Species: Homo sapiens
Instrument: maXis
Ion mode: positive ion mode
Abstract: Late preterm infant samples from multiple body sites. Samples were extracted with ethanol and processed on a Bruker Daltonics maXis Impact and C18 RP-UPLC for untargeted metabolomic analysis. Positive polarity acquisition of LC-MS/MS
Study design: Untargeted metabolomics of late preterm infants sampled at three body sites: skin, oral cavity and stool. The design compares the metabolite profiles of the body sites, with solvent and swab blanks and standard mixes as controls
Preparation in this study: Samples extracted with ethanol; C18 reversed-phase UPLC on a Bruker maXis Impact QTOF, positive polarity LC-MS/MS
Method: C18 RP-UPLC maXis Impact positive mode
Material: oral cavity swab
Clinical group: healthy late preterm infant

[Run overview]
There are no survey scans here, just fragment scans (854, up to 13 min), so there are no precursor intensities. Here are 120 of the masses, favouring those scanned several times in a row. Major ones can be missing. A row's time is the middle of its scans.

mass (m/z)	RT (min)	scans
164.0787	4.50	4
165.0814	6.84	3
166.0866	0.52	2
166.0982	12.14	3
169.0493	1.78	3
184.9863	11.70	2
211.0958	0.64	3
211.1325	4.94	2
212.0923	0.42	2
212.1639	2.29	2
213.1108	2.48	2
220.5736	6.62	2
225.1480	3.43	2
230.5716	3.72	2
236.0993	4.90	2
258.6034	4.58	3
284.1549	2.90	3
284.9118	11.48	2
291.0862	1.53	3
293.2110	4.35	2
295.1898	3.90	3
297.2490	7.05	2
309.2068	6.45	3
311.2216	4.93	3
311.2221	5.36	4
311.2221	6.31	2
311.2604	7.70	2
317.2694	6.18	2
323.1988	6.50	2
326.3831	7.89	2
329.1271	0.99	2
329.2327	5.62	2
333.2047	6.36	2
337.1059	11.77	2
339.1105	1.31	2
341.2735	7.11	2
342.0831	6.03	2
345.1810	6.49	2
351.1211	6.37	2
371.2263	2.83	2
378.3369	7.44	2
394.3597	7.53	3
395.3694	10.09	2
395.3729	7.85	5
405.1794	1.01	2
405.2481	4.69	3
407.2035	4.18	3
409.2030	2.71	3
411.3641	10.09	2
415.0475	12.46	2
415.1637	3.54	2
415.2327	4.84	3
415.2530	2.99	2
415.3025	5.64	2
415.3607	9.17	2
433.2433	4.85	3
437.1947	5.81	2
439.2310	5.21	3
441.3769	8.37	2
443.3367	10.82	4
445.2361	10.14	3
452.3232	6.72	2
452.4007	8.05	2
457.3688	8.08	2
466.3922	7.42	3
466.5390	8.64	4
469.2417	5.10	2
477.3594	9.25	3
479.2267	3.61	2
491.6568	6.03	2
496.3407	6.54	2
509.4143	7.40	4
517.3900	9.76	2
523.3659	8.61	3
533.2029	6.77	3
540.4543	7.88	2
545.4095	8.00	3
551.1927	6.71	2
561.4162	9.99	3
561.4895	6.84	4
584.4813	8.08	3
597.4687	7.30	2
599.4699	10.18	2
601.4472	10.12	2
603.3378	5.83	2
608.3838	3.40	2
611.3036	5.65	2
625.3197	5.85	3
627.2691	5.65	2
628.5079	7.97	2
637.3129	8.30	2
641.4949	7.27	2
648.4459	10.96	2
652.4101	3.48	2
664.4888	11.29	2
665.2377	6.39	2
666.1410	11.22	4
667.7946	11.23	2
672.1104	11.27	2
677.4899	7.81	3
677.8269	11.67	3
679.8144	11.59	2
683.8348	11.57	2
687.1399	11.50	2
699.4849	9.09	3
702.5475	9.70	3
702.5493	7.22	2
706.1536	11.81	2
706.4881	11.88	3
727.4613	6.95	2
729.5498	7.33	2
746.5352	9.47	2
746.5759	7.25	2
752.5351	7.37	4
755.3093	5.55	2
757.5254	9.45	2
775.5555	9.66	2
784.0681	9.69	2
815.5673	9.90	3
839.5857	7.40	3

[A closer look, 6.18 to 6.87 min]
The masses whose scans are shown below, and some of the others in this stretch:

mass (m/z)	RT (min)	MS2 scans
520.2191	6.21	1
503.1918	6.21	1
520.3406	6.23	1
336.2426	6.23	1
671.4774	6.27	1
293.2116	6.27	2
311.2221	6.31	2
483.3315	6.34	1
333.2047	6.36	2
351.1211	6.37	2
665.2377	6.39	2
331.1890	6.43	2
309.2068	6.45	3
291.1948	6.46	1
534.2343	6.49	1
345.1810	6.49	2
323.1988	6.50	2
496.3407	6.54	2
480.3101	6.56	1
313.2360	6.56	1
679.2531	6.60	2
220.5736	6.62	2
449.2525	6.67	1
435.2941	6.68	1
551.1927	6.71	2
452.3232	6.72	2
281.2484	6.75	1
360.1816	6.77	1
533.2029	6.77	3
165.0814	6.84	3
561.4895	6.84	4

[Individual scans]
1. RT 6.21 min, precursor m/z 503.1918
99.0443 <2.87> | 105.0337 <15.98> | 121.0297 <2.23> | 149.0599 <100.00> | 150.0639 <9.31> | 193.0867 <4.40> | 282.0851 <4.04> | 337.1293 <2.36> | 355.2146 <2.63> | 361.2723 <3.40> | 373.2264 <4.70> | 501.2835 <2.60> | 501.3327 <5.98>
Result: C26H31O10+; most likely C26H30O10 as [M+H]+. No structure assigned. (p = 0.95).
Peak formulas, by exact mass:
193.0867: C11H13O3+
149.0599: C9H9O2+
105.0337: C7H5O+
Ranked candidates for C26H30O10 [M+H]+:
O=C(CCC(=O)OCCOCCOC(=O)c1ccccc1)OCCOCCOC(=O)c1ccccc1 (in silico) (0.22)
something else (0.78)

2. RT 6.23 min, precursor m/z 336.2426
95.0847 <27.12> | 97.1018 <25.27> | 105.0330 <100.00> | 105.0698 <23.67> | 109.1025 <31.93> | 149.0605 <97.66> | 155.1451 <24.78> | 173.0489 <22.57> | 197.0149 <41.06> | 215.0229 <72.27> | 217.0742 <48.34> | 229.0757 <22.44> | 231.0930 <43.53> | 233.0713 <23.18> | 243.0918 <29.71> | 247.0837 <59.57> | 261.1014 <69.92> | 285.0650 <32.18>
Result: Likely calcium adduct ion: CaC15H38NO4+. (p = 0.54)

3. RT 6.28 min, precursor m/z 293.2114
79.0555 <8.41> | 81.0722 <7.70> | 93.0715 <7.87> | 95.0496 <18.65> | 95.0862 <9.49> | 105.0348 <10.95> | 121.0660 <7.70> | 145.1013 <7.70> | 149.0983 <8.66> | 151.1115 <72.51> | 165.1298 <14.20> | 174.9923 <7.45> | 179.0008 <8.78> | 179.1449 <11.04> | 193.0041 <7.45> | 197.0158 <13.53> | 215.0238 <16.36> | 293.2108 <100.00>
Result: Ion formula C18H29O3+; adduct and structure open. (p = 1.00).
Peak formulas, by exact mass:
293.2108: C18H29O3+ (precursor)
179.1449: C12H19O+
151.1115: C10H15O+
145.1013: C11H13+
121.0660: C8H9O+
105.0348: C7H5O+
95.0862: C7H11+
95.0496: C6H7O+
93.0715: C7H9+
79.0555: C6H7+

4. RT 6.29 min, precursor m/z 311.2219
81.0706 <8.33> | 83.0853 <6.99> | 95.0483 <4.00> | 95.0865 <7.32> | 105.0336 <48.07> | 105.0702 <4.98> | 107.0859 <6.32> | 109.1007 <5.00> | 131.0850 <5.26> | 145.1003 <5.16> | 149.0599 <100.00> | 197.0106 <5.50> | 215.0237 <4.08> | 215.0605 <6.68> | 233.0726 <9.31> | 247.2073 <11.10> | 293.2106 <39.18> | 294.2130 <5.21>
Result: Ion formula C18H31O4+; adduct and structure open. (p = 0.90).
Peak formulas, by exact mass:
293.2106: C18H29O3+ (H2O lost)
247.2073: C17H27O+ (CH2O2 + H2O lost)
149.0599: C9H9O2+
145.1003: C11H13+
131.0850: C10H11+
109.1007: C8H13+
107.0859: C8H11+
105.0702: C8H9+
105.0336: C7H5O+
95.0865: C7H11+
83.0853: C6H11+
81.0706: C6H9+

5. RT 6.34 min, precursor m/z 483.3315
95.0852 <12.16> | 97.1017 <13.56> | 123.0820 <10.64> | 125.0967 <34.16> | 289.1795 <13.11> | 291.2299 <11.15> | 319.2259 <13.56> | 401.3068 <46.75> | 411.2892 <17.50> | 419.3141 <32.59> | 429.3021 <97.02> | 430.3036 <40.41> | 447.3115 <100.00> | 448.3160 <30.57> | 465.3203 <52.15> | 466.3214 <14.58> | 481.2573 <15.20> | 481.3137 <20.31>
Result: C27H47O7+; most likely C27H46O7 as [M+H]+. No structure assigned. (p = 0.75).
Peak formulas, by exact mass:
465.3203: C27H45O6+ (H2O lost)
447.3115: C27H43O5+ (2 H2O lost)
429.3021: C27H41O4+ (3 H2O lost)
419.3141: C26H43O4+ (CH2O2 + H2O lost)
411.2892: C27H39O3+
401.3068: C26H41O3+
319.2259: C20H31O3+
291.2299: C19H31O2+
125.0967: C8H13O+
123.0820: C8H11O+
97.1017: C7H13+
95.0852: C7H11+

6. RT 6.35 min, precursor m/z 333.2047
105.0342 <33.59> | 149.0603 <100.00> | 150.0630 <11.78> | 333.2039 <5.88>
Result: C18H30NaO4+; most likely C18H30O4 as [M+Na]+. No structure assigned. This ion alone may not settle the call. (p = 0.83).
Peak formulas, by exact mass:
333.2039: C18H30NaO4+ (precursor)
149.0603: C9H9O2+
105.0342: C7H5O+

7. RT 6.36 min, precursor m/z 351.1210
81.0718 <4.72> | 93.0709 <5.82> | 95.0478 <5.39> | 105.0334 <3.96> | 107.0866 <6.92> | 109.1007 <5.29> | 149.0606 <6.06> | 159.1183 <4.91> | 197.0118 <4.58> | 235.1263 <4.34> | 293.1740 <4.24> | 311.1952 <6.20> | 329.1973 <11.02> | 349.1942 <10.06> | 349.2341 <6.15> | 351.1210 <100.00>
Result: Ion formula C21H19O5+; adduct and structure open. A better scan would help confirm this.

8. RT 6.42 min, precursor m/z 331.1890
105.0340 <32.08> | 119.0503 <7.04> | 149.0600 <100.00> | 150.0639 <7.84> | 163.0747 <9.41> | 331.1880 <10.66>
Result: [M+Na]+ of C18H28O4; best candidate, uncertain: 2-(2-heptoxyethoxy)ethyl benzoate, CCCCCCCOCCOCCOC(=O)c1ccccc1. (p = 0.58).
Peak formulas, by exact mass:
331.1880: C18H28NaO4+ (precursor)
149.0600: C9H9O2+
119.0503: C8H7O+
105.0340: C7H5O+
Ranked candidates for C18H28O4 [M+Na]+:
2-(2-heptoxyethoxy)ethyl benzoate, CCCCCCCOCCOCCOC(=O)c1ccccc1 (0.58)
something else (0.42)

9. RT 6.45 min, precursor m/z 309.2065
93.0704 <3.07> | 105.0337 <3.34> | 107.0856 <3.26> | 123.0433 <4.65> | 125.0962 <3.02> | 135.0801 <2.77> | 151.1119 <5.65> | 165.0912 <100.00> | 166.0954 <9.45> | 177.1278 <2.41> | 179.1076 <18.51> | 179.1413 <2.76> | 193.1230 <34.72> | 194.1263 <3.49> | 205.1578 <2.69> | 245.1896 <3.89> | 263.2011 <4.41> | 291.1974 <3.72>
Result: Comes out with scan 8, and the two masses fit one molecule, C18H28O4, as [M+Na]+ there and [M+H]+ here. That would make the ion C18H29O4+.
Peak formulas, by exact mass:
263.2011: C17H27O2+ (CH2O2 lost)
193.1230: C12H17O2+
179.1076: C11H15O2+
165.0912: C10H13O2+
151.1119: C10H15O+
123.0433: C7H7O2+

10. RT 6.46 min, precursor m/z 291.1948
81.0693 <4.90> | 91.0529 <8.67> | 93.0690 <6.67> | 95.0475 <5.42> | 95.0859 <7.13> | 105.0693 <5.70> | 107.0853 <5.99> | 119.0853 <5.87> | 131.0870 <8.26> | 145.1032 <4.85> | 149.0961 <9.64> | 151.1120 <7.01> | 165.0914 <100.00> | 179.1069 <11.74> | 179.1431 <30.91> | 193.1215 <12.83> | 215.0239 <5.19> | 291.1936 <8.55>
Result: Ion formula C18H27O3+; adduct and structure open. (p = 1.00).
Peak formulas, by exact mass:
291.1936: C18H27O3+ (precursor)
193.1215: C12H17O2+ (C6H10O lost)
179.1431: C12H19O+
179.1069: C11H15O2+
165.0914: C10H13O2+
151.1120: C10H15O+
149.0961: C10H13O+
145.1032: C11H13+
131.0870: C10H11+
119.0853: C9H11+
107.0853: C8H11+
105.0693: C8H9+
95.0859: C7H11+
95.0475: C6H7O+
93.0690: C7H9+
91.0529: C7H7+
81.0693: C6H9+

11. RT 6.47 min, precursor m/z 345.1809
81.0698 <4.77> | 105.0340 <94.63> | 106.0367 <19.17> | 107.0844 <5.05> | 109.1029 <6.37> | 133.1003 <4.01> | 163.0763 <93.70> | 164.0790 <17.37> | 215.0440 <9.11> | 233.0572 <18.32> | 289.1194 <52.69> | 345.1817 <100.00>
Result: C15H31NaO5P+; most likely C15H31O5P as [M+Na]+. No structure assigned. (p = 0.72). Likely class: Organic phosphonic acids and derivatives. A better scan would help confirm this.
Peak formulas, by exact mass:
345.1817: C15H31NaO5P+ (precursor)
289.1194: C11H23NaO5P+ (C4H8 lost)
233.0572: C7H15NaO5P+
215.0440: C7H13NaO4P+
163.0763: C10H11O2+
109.1029: C8H13+
105.0340: C7H5O+
81.0698: C6H9+
Ranked candidates for C15H31O5P [M+Na]+:
butyl 3-dibutoxyphosphorylpropanoate, CCCCOC(=O)CCP(=O)(OCCCC)OCCCC (0.33)
butyl 2-dibutoxyphosphorylpropanoate, CCCCOC(=O)C(C)P(=O)(OCCCC)OCCCC (0.05)
something else (0.62)

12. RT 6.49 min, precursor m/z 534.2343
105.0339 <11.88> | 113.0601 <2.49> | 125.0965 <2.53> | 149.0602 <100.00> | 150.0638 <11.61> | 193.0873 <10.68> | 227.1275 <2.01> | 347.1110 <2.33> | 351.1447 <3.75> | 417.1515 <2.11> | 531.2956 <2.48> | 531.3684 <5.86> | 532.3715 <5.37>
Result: C27H36NO10+; most likely C27H32O10 as [M+NH4]+. No structure assigned. (p = 0.91). Likely class: Benzene and substituted derivatives.
Peak formulas, by exact mass:
193.0873: C11H13O3+
149.0602: C9H9O2+
105.0339: C7H5O+
Ranked candidates for C27H32O10 [M+NH4]+:
O=C(CCCC(=O)OCCOCCOC(=O)c1ccccc1)OCCOCCOC(=O)c1ccccc1 (in silico) (0.17)
CC(CC(=O)OCCOCCOC(=O)c1ccccc1)C(=O)OCCOCCOC(=O)c1ccccc1 (in silico) (0.03)
something else (0.80)

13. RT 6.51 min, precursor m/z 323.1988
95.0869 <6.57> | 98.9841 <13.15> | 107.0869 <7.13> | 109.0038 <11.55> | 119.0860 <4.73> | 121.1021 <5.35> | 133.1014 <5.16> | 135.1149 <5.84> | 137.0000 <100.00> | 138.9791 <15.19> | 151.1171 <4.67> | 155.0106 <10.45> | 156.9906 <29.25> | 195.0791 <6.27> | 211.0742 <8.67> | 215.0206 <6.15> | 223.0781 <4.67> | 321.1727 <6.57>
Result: Appears at about the same time as scan 11, and together they fit one molecule, C15H31O5P, as [M+Na]+ there and [M+H]+ here. The ion is then C15H32O5P+.
Peak formulas, by exact mass:
211.0742: C7H16O5P+
195.0791: C7H16O4P+
155.0106: C3H8O5P+
138.9791: C2H4O5P+
137.0000: C3H6O4P+
133.1014: C10H13+
121.1021: C9H13+
119.0860: C9H11+
109.0038: C2H6O3P+
107.0869: C8H11+
98.9841: H4O4P+
95.0869: C7H11+
Ranked candidates for C15H31O5P [M+H]+:
butyl 3-dibutoxyphosphorylpropanoate, CCCCOC(=O)CCP(=O)(OCCCC)OCCCC (0.35)
butyl 2-dibutoxyphosphorylpropanoate, CCCCOC(=O)C(C)P(=O)(OCCCC)OCCCC (0.07)
something else (0.58)

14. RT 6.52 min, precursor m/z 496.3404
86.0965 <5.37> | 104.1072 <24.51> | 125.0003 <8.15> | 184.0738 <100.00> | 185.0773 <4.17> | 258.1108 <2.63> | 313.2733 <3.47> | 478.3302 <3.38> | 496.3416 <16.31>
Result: [M+H]+ of LPC 16:0, C24H50NO7P (rule-based lipid annotation).
Peak formulas, by exact mass:
496.3416: C24H51NO7P+ (precursor)
125.0003: C2H6O4P+
104.1072: C5H14NO+
86.0965: C5H12N+

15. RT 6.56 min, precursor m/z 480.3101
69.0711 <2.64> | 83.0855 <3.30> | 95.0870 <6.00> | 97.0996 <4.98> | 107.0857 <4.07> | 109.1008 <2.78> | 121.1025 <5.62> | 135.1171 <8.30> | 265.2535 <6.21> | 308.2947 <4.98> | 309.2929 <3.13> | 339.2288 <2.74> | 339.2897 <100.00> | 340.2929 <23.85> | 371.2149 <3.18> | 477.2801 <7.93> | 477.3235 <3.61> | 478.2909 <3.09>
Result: LPE 18:1, C23H46NO7P, [M+H]+; lysophosphatidylethanolamine by its class-specific fragments.
Peak formulas, by exact mass:
339.2897: C21H39O3+
308.2947: C20H38NO+
265.2535: C18H33O+
135.1171: C10H15+
121.1025: C9H13+
107.0857: C8H11+
97.0996: C7H13+
95.0870: C7H11+

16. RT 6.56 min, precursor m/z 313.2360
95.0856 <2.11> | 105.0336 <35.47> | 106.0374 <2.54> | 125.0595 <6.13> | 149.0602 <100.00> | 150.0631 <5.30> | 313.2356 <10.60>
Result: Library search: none. Ranked ion formulas (unconfirmed): C18H33O4+ 0.67. If right, neutral C18H32O4, [M+H]+. Assuming C18H33O4+: fragments: 149.0602 C9H9O2+, 125.0595 C7H9O2+, 105.0336 C7H5O+.

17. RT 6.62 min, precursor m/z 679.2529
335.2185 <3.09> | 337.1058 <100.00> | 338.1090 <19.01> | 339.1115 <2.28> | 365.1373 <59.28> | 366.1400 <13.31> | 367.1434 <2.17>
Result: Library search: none. Ranked ion formulas (unconfirmed): C40H39O10+ 0.16.

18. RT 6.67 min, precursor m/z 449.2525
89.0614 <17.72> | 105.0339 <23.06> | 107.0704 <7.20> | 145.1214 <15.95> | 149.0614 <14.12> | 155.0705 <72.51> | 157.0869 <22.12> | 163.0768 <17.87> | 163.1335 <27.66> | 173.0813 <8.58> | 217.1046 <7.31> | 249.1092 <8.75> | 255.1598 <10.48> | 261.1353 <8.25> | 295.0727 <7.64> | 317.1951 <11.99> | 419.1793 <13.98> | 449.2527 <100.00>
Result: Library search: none. Ranked ion formulas (unconfirmed): C25H37O7+ 0.42; C23H38NaO7+ 0.10. By mass alone: 89.0614 C4H9O2+. Often a marker: 89.0614 (polyethylene glycol unit); isomers are possible.

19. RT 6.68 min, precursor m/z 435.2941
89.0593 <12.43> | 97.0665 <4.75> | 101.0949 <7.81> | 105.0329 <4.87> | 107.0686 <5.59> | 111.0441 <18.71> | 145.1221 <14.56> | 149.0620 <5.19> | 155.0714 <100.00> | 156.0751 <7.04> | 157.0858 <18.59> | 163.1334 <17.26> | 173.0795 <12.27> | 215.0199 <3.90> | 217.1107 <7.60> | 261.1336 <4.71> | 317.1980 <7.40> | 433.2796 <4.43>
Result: Tentative: Bis[2-(2-butoxyethoxy)ethyl] hexandioate (C22H42O8, [M+H]+), C(C)CCOCCOCCOC(=O)CCCCC(=O)OCCOCCOCCCC, or a close isomer.
Peak formulas, by exact mass:
317.1980: C16H29O6+
261.1336: C12H21O6+
173.0795: C8H13O4+
163.1334: C8H19O3+
157.0858: C8H13O3+
155.0714: C8H11O3+
145.1221: C8H17O2+
111.0441: C6H7O2+
107.0686: C4H11O3+
101.0949: C6H13O+
89.0593: C4H9O2+

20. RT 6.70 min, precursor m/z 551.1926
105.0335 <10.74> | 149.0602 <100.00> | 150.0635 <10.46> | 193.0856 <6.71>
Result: Ion formula C30H31O10+; adduct and structure open. (p = 0.99).
Peak formulas, by exact mass:
193.0856: C11H13O3+
149.0602: C9H9O2+
105.0335: C7H5O+

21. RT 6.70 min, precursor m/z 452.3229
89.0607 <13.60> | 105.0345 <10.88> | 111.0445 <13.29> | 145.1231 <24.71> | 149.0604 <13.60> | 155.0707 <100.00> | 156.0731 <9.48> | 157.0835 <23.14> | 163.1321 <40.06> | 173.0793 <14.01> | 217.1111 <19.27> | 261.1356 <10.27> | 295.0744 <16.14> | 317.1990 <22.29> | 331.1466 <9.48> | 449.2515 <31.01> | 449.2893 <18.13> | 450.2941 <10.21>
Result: Comes out with scan 19, and the two masses fit one molecule, C22H42O8, as [M+H]+ there and [M+NH4]+ here. [M+NH4]+ of C22H42O8; a weak lead is Bis[2-(2-butoxyethoxy)ethyl] hexandioate, CCCCOCCOCCOC(=O)CCCCC(=O)OCCOCCOCCCC or something close to it. (p = 0.58).
Peak formulas, by exact mass:
173.0793: C8H13O4+
163.1321: C8H19O3+
155.0707: C8H11O3+
149.0604: C9H9O2+
145.1231: C8H17O2+
111.0445: C6H7O2+
105.0345: C7H5O+
89.0607: C4H9O2+
Ranked candidates for C22H42O8 [M+NH4]+:
Bis[2-(2-butoxyethoxy)ethyl] hexandioate, CCCCOCCOCCOC(=O)CCCCC(=O)OCCOCCOCCCC (0.21)
CCCCCCCCCCCC(=O)OCC(O)C1OCC(OCCO)C1OCCO (0.10)
something else (0.69)

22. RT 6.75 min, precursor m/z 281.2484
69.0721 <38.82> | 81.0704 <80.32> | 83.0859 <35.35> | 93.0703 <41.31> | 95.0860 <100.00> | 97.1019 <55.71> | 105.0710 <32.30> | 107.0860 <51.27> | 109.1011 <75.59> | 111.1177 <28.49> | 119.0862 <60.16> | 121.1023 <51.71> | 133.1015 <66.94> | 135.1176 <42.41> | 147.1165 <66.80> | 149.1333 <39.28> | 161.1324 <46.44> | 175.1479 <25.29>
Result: Ion formula C18H33O2+; adduct and structure open. (p = 1.00). Likely class: Fatty Acyls.
Peak formulas, by exact mass:
149.1333: C11H17+
147.1165: C11H15+
135.1176: C10H15+
133.1015: C10H13+
121.1023: C9H13+
119.0862: C9H11+
111.1177: C8H15+
109.1011: C8H13+
107.0860: C8H11+
105.0710: C8H9+
97.1019: C7H13+
95.0860: C7H11+
93.0703: C7H9+
83.0859: C6H11+
81.0704: C6H9+

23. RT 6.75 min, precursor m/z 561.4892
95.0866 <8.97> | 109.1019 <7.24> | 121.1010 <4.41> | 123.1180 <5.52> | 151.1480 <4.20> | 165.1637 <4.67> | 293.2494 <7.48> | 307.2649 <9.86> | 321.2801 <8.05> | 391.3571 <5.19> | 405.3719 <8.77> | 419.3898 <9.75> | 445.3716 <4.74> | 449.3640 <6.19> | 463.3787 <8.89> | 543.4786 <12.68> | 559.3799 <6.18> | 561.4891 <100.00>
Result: Ion formula C36H65O4+; adduct and structure open. (p = 1.00). Likely class: Fatty Acyls.
Peak formulas, by exact mass:
561.4891: C36H65O4+ (precursor)
543.4786: C36H63O3+ (H2O lost)
463.3787: C29H51O4+ (C7H14 lost)
449.3640: C28H49O4+
445.3716: C29H49O3+
419.3898: C28H51O2+
405.3719: C27H49O2+
391.3571: C26H47O2+
321.2801: C21H37O2+
307.2649: C20H35O2+
293.2494: C19H33O2+
165.1637: C12H21+
151.1480: C11H19+
123.1180: C9H15+
121.1010: C9H13+
109.1019: C8H13+
95.0866: C7H11+

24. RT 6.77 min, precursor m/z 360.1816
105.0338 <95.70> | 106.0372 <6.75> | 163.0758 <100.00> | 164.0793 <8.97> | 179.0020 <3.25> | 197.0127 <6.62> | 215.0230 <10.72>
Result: [M+NH4]+ of C20H22O5; best candidate, uncertain: Di(propylene glycol) dibenzoate, CC(COCC(C)OC(=O)c1ccccc1)OC(=O)c1ccccc1. (p = 0.62). Likely class: Benzene and substituted derivatives.
Peak formulas, by exact mass:
163.0758: C10H11O2+
105.0338: C7H5O+
Ranked candidates for C20H22O5 [M+NH4]+:
Di(propylene glycol) dibenzoate, CC(COCC(C)OC(=O)c1ccccc1)OC(=O)c1ccccc1 (0.62)
2-(2-benzoyloxypropoxy)propyl benzoate, CC(COC(=O)c1ccccc1)OCC(C)OC(=O)c1ccccc1 (0.14)
2-(1-benzoyloxypropan-2-yloxy)propyl benzoate, CC(COC(=O)c1ccccc1)OC(C)COC(=O)c1ccccc1 (0.06)
3-(3-benzoyloxypropoxy)propyl benzoate, O=C(OCCCOCCCOC(=O)c1ccccc1)c1ccccc1 (0.04)
something else (0.14)

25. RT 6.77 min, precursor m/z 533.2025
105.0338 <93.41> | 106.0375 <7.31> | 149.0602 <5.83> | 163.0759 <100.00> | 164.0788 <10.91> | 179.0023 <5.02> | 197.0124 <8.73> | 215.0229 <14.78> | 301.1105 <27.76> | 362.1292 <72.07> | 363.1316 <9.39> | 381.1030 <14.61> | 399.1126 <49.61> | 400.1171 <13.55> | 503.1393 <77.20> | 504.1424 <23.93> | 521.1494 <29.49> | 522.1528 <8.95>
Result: Ion formula probably C26H26FN8O4+. The call may need more than this one scan. (p = 0.62).
Ranked candidates for C26H25FN8O4 [M+H]+:
C#CCN(Cc1cc2c(=O)[nH]c(C)nc2cc1C)c1ccc(C(=O)NC(CCc2nn[nH]n2)C(=O)O)c(F)c1 (0.43)
something else (0.57)

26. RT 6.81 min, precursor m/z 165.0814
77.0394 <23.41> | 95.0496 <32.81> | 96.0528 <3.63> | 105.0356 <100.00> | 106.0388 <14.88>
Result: Ion formula probably C10H11O2+. What was isolated is the M+2 isotope of that ion. (p = 0.66)

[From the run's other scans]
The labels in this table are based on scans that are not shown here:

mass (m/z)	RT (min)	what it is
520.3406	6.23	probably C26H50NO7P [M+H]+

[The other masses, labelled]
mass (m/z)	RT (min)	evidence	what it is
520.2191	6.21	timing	probably [M+NH4]+ of the molecule that gives 503.1918 (C26H30O10)
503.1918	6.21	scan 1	probably C26H30O10 [M+H]+
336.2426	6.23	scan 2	probably a calcium adduct ion
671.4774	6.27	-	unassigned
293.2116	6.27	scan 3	C18H29O3+
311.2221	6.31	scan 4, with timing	probably [M+H]+ of the molecule that gives 333.2047 (C18H30O4)
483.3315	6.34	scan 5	probably C27H46O7 [M+H]+
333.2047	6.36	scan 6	probably C18H30O4 [M+Na]+
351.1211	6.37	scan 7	probably C21H19O5+
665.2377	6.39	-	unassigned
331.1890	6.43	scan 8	tentatively 2-(2-heptoxyethoxy)ethyl benzoate, C18H28O4 [M+Na]+, usually a lab contaminant
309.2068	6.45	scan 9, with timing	probably [M+H]+ of the molecule that gives 331.1890 (tentatively 2-(2-heptoxyethoxy)ethyl benzoate), usually a lab contaminant
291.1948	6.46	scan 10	C18H27O3+
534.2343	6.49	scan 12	probably C27H32O10 [M+NH4]+
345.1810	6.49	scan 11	probably C15H31O5P [M+Na]+
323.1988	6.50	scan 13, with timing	probably [M+H]+ of the molecule that gives 345.1810 (C15H31O5P)
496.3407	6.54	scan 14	LPC 16:0, C24H50NO7P [M+H]+
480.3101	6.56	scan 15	LPE 18:1, C23H46NO7P [M+H]+
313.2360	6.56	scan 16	unassigned
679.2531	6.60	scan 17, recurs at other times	unassigned (perhaps background, or a peak's tail)
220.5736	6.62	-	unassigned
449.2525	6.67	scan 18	unassigned
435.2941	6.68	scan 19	tentatively Bis[2-(2-butoxyethoxy)ethyl] hexandioate or an isomer, C22H42O8 [M+H]+, usually a lab contaminant
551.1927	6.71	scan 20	C30H31O10+
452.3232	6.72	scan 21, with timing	probably [M+NH4]+ of the molecule that gives 435.2941 (tentatively Bis[2-(2-butoxyethoxy)ethyl] hexandioate or an isomer), usually a lab contaminant
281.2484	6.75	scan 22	C18H33O2+
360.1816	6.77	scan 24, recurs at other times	tentatively Di(propylene glycol) dibenzoate, C20H22O5 [M+NH4]+, usually a lab contaminant (perhaps background, or a peak's tail)
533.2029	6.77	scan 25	tentatively C26H26FN8O4+
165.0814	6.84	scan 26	perhaps an isotope peak of C10H11O2+
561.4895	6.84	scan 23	C36H65O4+

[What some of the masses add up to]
- At 6.21 min, 2 masses probably come from one molecule, C26H30O10: 503.1918 [M+H]+ and 520.2191 [M+NH4]+.
- At 6.36 min, 2 masses probably come from one molecule, C18H30O4: 333.2047 [M+Na]+ and 311.2221 [M+H]+.
- At 6.43 min, 2 masses probably come from one molecule, tentatively 2-(2-heptoxyethoxy)ethyl benzoate (C18H28O4), usually a lab contaminant: 331.1890 [M+Na]+ and 309.2068 [M+H]+.
- At 6.49 min, 2 masses probably come from one molecule, C15H31O5P: 345.1810 [M+Na]+ and 323.1988 [M+H]+.
- At 6.68 min, 2 masses probably come from one molecule, tentatively Bis[2-(2-butoxyethoxy)ethyl] hexandioate or an isomer (C22H42O8), usually a lab contaminant: 435.2941 [M+H]+ and 452.3232 [M+NH4]+.